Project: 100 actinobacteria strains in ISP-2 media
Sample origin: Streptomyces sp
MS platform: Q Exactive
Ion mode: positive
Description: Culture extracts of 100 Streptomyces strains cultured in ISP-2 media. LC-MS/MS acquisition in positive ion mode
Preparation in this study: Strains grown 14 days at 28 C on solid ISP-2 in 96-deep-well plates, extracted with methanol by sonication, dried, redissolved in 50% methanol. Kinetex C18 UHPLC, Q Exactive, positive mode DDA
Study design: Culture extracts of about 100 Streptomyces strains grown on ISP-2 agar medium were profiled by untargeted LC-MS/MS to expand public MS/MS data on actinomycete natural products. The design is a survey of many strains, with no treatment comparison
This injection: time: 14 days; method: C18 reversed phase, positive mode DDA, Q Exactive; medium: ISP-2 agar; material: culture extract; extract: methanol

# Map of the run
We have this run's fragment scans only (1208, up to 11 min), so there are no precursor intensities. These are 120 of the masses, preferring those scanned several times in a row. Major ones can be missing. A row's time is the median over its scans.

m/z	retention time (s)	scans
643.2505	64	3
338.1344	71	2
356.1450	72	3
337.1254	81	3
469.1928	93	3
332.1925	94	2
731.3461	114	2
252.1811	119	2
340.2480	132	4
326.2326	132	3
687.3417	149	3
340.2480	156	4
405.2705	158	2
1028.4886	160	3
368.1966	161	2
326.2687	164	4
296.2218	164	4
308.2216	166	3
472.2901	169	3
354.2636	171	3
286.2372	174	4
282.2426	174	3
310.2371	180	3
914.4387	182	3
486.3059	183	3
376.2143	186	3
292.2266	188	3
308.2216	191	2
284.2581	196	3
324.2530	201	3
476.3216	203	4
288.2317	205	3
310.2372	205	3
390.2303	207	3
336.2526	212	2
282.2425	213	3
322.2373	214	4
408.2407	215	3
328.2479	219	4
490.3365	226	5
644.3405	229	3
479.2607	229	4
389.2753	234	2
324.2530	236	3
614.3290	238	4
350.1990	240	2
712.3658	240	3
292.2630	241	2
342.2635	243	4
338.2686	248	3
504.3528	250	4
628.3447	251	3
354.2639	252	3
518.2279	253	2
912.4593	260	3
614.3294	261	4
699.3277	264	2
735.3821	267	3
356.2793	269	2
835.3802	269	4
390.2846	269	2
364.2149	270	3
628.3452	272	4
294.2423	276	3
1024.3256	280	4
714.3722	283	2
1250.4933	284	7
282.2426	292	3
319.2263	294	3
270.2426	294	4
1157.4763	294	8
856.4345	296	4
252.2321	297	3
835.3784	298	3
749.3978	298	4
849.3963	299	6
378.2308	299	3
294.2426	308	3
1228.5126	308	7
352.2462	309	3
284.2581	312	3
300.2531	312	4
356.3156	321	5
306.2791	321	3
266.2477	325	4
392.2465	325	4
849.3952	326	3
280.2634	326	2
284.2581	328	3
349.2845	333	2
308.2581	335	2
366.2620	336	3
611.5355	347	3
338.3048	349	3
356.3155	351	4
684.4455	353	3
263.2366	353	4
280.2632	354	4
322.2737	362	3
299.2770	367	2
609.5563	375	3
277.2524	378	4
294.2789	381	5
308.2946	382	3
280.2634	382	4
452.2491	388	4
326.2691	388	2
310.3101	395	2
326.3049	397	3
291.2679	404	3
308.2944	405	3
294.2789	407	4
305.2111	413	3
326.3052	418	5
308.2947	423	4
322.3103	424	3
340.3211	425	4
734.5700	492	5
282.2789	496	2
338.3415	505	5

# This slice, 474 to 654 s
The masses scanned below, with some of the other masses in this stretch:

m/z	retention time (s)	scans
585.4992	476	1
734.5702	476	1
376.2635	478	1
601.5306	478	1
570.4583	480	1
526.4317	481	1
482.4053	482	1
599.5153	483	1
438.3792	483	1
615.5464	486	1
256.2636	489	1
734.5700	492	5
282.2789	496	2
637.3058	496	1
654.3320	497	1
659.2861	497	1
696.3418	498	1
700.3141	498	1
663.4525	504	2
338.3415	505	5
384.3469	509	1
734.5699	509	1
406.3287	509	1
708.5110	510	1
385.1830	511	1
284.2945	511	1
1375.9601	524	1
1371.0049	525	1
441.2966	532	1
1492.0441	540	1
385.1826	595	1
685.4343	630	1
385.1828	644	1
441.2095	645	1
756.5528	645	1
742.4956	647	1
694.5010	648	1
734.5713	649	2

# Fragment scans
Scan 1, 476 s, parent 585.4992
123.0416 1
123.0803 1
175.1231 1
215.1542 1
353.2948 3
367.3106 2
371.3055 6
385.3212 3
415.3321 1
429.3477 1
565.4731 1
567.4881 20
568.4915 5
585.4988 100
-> C37H65N2O3+ fits the precursor's mass; [M+H]+ of C37H64N2O3. Structure not assigned.
Assigned peaks:
  m/z 585.4988 precursor
  m/z 567.4881 C37H63N2O2+
  m/z 429.3477 C27H45N2O2+
  m/z 415.3321 C26H43N2O2+
  m/z 385.3212 C25H41N2O+
  m/z 371.3055 C24H39N2O+
  m/z 367.3106 C25H39N2+
  m/z 353.2948 C24H37N2+
  m/z 175.1231 C11H15N2+
  m/z 123.0803 C8H11O+

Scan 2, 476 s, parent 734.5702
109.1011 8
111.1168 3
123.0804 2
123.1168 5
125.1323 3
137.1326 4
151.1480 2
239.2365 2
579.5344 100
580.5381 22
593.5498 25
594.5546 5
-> The ion is C40H81NO8P+. Estimated probability 0.99. Class: Glycerophospholipids.
Assigned peaks:
  m/z 593.5498 C38H73O4+
  m/z 579.5344 C37H71O4+
  m/z 137.1326 C10H17+
  m/z 123.1168 C9H15+
  m/z 109.1011 C8H13+

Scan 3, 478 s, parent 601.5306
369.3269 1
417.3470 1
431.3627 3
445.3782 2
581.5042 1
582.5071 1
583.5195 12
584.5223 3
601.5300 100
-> Candidate ion formulas, none certain: C38H69N2O3+, score 0.76; C36H74O4P+, score 0.23. The first would be C38H68N2O3 as [M+H]+. Assuming C38H69N2O3+: assigned ions: 583.5195 C38H67N2O2+, 445.3782 C28H49N2O2+, 431.3627 C27H47N2O2+, 417.3470 C26H45N2O2+, 369.3269 C25H41N2+. Losses from the precursor: H2O to 583.5195.

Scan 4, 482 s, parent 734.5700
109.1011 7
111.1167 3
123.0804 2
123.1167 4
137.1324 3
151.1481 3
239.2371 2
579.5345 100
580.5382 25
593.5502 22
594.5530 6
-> The ion is C40H81NO8P+. Estimated probability 0.99. Class: Glycerophospholipids.
Assigned peaks:
  m/z 593.5502 C38H73O4+
  m/z 579.5345 C37H71O4+
  m/z 123.1167 C9H15+
  m/z 109.1011 C8H13+

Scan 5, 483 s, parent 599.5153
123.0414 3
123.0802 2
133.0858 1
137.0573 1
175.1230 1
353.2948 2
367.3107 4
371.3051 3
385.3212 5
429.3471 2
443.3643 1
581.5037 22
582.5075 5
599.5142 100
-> Formula only (level 4): C38H66N2O3, [M+H]+.
Assigned peaks:
  m/z 599.5142 precursor
  m/z 581.5037 C38H65N2O2+
  m/z 443.3643 C28H47N2O2+
  m/z 429.3471 C27H45N2O2+
  m/z 385.3212 C25H41N2O+
  m/z 371.3051 C24H39N2O+
  m/z 367.3107 C25H39N2+
  m/z 353.2948 C24H37N2+
  m/z 175.1230 C11H15N2+
  m/z 123.0802 C8H11O+

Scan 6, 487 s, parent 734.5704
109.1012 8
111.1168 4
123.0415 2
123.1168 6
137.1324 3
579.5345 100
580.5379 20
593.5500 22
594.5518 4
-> The ion is C40H81NO8P+. Estimated probability 0.99. Class: Glycerophospholipids.
Assigned peaks:
  m/z 593.5500 C38H73O4+
  m/z 579.5345 C37H71O4+
  m/z 123.1168 C9H15+
  m/z 109.1012 C8H13+

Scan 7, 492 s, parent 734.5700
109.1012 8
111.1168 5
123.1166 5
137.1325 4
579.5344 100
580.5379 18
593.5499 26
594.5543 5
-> The ion is C40H81NO8P+. Estimated probability 0.99. Class: Glycerophospholipids.
Assigned peaks:
  m/z 593.5499 C38H73O4+
  m/z 579.5344 C37H71O4+
  m/z 123.1166 C9H15+
  m/z 111.1168 C8H15+
  m/z 109.1012 C8H13+

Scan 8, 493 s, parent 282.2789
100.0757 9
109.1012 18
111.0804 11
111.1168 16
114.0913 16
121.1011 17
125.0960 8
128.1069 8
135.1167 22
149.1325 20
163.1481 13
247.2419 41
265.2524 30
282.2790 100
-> Tentatively the lipid FA 18:1 amide (C18H35NO, [M+H]+). Estimated probability 0.52.
Assigned peaks:
  m/z 282.2790 precursor
  m/z 265.2524 C18H33O+
  m/z 247.2419 C18H31+
  m/z 149.1325 C11H17+
  m/z 135.1167 C10H15+
  m/z 128.1069 C7H14NO+
  m/z 125.0960 C8H13O+
  m/z 121.1011 C9H13+
  m/z 114.0913 C6H12NO+
  m/z 111.1168 C8H15+
  m/z 111.0804 C7H11O+
  m/z 109.1012 C8H13+
  m/z 100.0757 C5H10NO+

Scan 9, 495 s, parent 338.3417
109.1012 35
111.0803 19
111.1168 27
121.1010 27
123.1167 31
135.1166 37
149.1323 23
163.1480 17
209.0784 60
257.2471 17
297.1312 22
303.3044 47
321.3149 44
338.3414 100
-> Tentatively the lipid FA 22:1 amide (C22H43NO, [M+H]+). Estimated probability 0.58.
Assigned peaks:
  m/z 338.3414 precursor
  m/z 321.3149 C22H41O+
  m/z 303.3044 C22H39+
  m/z 163.1480 C12H19+
  m/z 149.1323 C11H17+
  m/z 135.1166 C10H15+
  m/z 123.1167 C9H15+
  m/z 121.1010 C9H13+
  m/z 111.1168 C8H15+
  m/z 111.0803 C7H11O+
  m/z 109.1012 C8H13+

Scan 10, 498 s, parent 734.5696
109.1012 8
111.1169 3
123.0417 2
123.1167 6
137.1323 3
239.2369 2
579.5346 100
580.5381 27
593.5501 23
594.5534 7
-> The ion is C40H81NO8P+. Estimated probability 0.99. Class: Glycerophospholipids.
Assigned peaks:
  m/z 593.5501 C38H73O4+
  m/z 579.5346 C37H71O4+
  m/z 123.1167 C9H15+
  m/z 109.1012 C8H13+

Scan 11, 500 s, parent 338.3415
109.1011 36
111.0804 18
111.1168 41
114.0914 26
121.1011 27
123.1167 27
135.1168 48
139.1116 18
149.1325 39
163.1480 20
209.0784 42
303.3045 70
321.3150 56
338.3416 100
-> Level 3: C22H43NO | [M+H]+ | FA 22:1 amide or isomer. Compound class: fatty acid amide.
Assigned peaks:
  m/z 338.3416 precursor
  m/z 321.3150 C22H41O+
  m/z 303.3045 C22H39+
  m/z 163.1480 C12H19+
  m/z 149.1325 C11H17+
  m/z 139.1116 C9H15O+
  m/z 135.1168 C10H15+
  m/z 123.1167 C9H15+
  m/z 121.1011 C9H13+
  m/z 114.0914 C6H12NO+
  m/z 111.1168 C8H15+
  m/z 109.1011 C8H13+

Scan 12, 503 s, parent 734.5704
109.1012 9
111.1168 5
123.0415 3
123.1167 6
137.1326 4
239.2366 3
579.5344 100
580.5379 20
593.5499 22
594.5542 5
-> The ion is C40H81NO8P+. Estimated probability 0.99. Class: Glycerophospholipids.
Assigned peaks:
  m/z 593.5499 C38H73O4+
  m/z 579.5344 C37H71O4+
  m/z 123.1167 C9H15+
  m/z 111.1168 C8H15+
  m/z 109.1012 C8H13+

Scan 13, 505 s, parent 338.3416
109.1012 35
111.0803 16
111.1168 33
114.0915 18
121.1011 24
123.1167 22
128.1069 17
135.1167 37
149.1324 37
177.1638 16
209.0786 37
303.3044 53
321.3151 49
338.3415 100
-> C22H43NO, [M+H]+: FA 22:1 amide or an isomer (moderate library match). Double-bond position and branching are not determined. Class: fatty acid amide.
Assigned peaks:
  m/z 338.3415 precursor
  m/z 321.3151 C22H41O+
  m/z 303.3044 C22H39+
  m/z 177.1638 C13H21+
  m/z 149.1324 C11H17+
  m/z 135.1167 C10H15+
  m/z 128.1069 C7H14NO+
  m/z 123.1167 C9H15+
  m/z 121.1011 C9H13+
  m/z 114.0915 C6H12NO+
  m/z 111.1168 C8H15+
  m/z 109.1012 C8H13+

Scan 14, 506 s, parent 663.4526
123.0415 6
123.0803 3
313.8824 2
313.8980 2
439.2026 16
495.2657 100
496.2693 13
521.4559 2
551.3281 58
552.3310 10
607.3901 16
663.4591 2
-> [M+H]+ of Tris(2,4-di-tert-butylphenyl)phosphate (C42H63O4P); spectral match. CC(C)(C)c1ccc(OP(=O)(Oc2ccc(C(C)(C)C)cc2C(C)(C)C)Oc2ccc(C(C)(C)C)cc2C(C)(C)C)c(C(C)(C)C)c1 Stereochemistry is not determined. Compound class: Organic phosphoric acids and derivatives.
Assigned peaks:
  m/z 663.4591 precursor
  m/z 607.3901 C38H56O4P+
  m/z 551.3281 C34H48O4P+
  m/z 495.2657 C30H40O4P+
  m/z 439.2026 C26H32O4P+

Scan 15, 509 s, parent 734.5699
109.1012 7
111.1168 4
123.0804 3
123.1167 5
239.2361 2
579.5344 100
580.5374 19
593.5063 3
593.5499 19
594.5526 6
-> The ion is C40H81NO8P+. Estimated probability 0.99. Class: Glycerophospholipids.
Assigned peaks:
  m/z 593.5499 C38H73O4+
  m/z 579.5344 C37H71O4+
  m/z 123.1167 C9H15+
  m/z 109.1012 C8H13+

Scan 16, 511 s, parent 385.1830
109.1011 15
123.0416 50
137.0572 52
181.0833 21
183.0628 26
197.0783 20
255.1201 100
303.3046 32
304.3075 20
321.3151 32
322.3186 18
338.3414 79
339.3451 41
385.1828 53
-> Likely formula C17H30O8 ([M+Na]+, ion C17H30NaO8+). Estimated probability 0.91.
Assigned peaks:
  m/z 385.1828 precursor
  m/z 255.1201 C11H20NaO5+
  m/z 197.0783 C8H14NaO4+
  m/z 183.0628 C7H12NaO4+
  m/z 181.0833 C8H14NaO3+
  m/z 137.0572 C6H10NaO2+
  m/z 123.0416 C5H8NaO2+
  m/z 109.1011 C8H13+

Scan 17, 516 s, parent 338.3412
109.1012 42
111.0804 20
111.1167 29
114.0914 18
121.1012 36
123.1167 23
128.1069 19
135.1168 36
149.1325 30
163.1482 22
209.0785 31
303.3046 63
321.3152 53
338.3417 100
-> Level 3: C22H43NO | [M+H]+ | FA 22:1 amide or isomer. Double-bond position and branching are not determined. Compound class: fatty acid amide.
Assigned peaks:
  m/z 338.3417 precursor
  m/z 321.3152 C22H41O+
  m/z 303.3046 C22H39+
  m/z 163.1482 C12H19+
  m/z 149.1325 C11H17+
  m/z 135.1168 C10H15+
  m/z 128.1069 C7H14NO+
  m/z 123.1167 C9H15+
  m/z 121.1012 C9H13+
  m/z 114.0914 C6H12NO+
  m/z 111.1167 C8H15+
  m/z 109.1012 C8H13+

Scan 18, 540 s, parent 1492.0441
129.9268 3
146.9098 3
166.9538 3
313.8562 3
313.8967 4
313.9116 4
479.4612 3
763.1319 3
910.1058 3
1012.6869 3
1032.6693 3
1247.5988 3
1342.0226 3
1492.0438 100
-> Ion formula probably C75H152NaO26+. This ion alone may not settle the call.

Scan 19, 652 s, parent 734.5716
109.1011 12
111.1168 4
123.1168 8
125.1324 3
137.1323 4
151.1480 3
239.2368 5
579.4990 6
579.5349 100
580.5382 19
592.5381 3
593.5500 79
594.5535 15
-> phosphatidylethanolamine; PE 35:0; C40H80NO8P; [M+H]+. Sum composition; the individual chains are not resolved.
Assigned peaks:
  m/z 593.5500 C38H73O4+
  m/z 579.5349 C37H71O4+
  m/z 579.4990 C36H67O5+
  m/z 239.2368 C16H31O+
  m/z 123.1168 C9H15+
  m/z 111.1168 C8H15+
  m/z 109.1011 C8H13+

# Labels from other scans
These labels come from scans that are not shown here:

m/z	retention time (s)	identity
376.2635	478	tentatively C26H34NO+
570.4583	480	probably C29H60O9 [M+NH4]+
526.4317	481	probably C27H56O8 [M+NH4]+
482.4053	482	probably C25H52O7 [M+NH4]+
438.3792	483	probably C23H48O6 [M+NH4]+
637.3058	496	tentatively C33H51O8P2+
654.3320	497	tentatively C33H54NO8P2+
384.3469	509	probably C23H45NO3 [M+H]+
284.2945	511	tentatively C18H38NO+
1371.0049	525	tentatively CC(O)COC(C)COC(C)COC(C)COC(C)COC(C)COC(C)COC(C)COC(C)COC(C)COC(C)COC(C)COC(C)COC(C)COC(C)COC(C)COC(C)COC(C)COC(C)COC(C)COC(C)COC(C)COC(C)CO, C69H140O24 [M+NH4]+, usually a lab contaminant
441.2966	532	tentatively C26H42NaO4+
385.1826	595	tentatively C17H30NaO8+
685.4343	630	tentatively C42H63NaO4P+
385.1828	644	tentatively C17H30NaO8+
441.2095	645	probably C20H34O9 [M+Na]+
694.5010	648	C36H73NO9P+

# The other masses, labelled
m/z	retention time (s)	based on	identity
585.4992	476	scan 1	probably C37H64N2O3 [M+H]+
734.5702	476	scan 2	C40H81NO8P+
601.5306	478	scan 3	unknown
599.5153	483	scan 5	probably C38H66N2O3 [M+H]+
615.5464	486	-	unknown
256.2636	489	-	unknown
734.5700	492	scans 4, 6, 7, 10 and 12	C40H81NO8P+
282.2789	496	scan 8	tentatively FA 18:1 amide, C18H35NO [M+H]+, usually a lab contaminant
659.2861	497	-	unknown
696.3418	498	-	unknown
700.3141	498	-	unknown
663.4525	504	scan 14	putatively Tris(2,4-di-tert-butylphenyl)phosphate, C42H63O4P [M+H]+, usually a lab contaminant
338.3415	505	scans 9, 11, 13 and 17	tentatively FA 22:1 amide, C22H43NO [M+H]+, usually a lab contaminant
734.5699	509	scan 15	C40H81NO8P+
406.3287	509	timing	probably [M+Na]+ of the molecule that gives 384.3469 (C23H45NO3)
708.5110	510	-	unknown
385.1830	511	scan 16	probably C17H30O8 [M+Na]+
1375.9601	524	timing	probably [M+Na]+ of the molecule that gives 1371.0049 (C69H140O24), usually a lab contaminant
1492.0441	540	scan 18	tentatively C75H152NaO26+
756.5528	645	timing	probably [M+Na]+ of the molecule that gives 734.5713 (PE 35:0)
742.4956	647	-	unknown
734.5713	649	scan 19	PE 35:0, C40H80NO8P [M+H]+

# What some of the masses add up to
- At 509 s, 2 masses probably come from one molecule, C23H45NO3: 384.3469 [M+H]+ and 406.3287 [M+Na]+.
- At 525 s, 2 masses probably come from one molecule, tentatively CC(O)COC(C)COC(C)COC(C)COC(C)COC(C)COC(C)COC(C)COC(C)COC(C)COC(C)COC(C)COC(C)COC(C)COC(C)COC(C)COC(C)COC(C)COC(C)COC(C)COC(C)COC(C)COC(C)CO (C69H140O24), usually a lab contaminant: 1371.0049 [M+NH4]+ and 1375.9601 [M+Na]+.
- At 649 s, 2 masses probably come from one molecule, PE 35:0 (C40H80NO8P): 734.5713 [M+H]+ and 756.5528 [M+Na]+.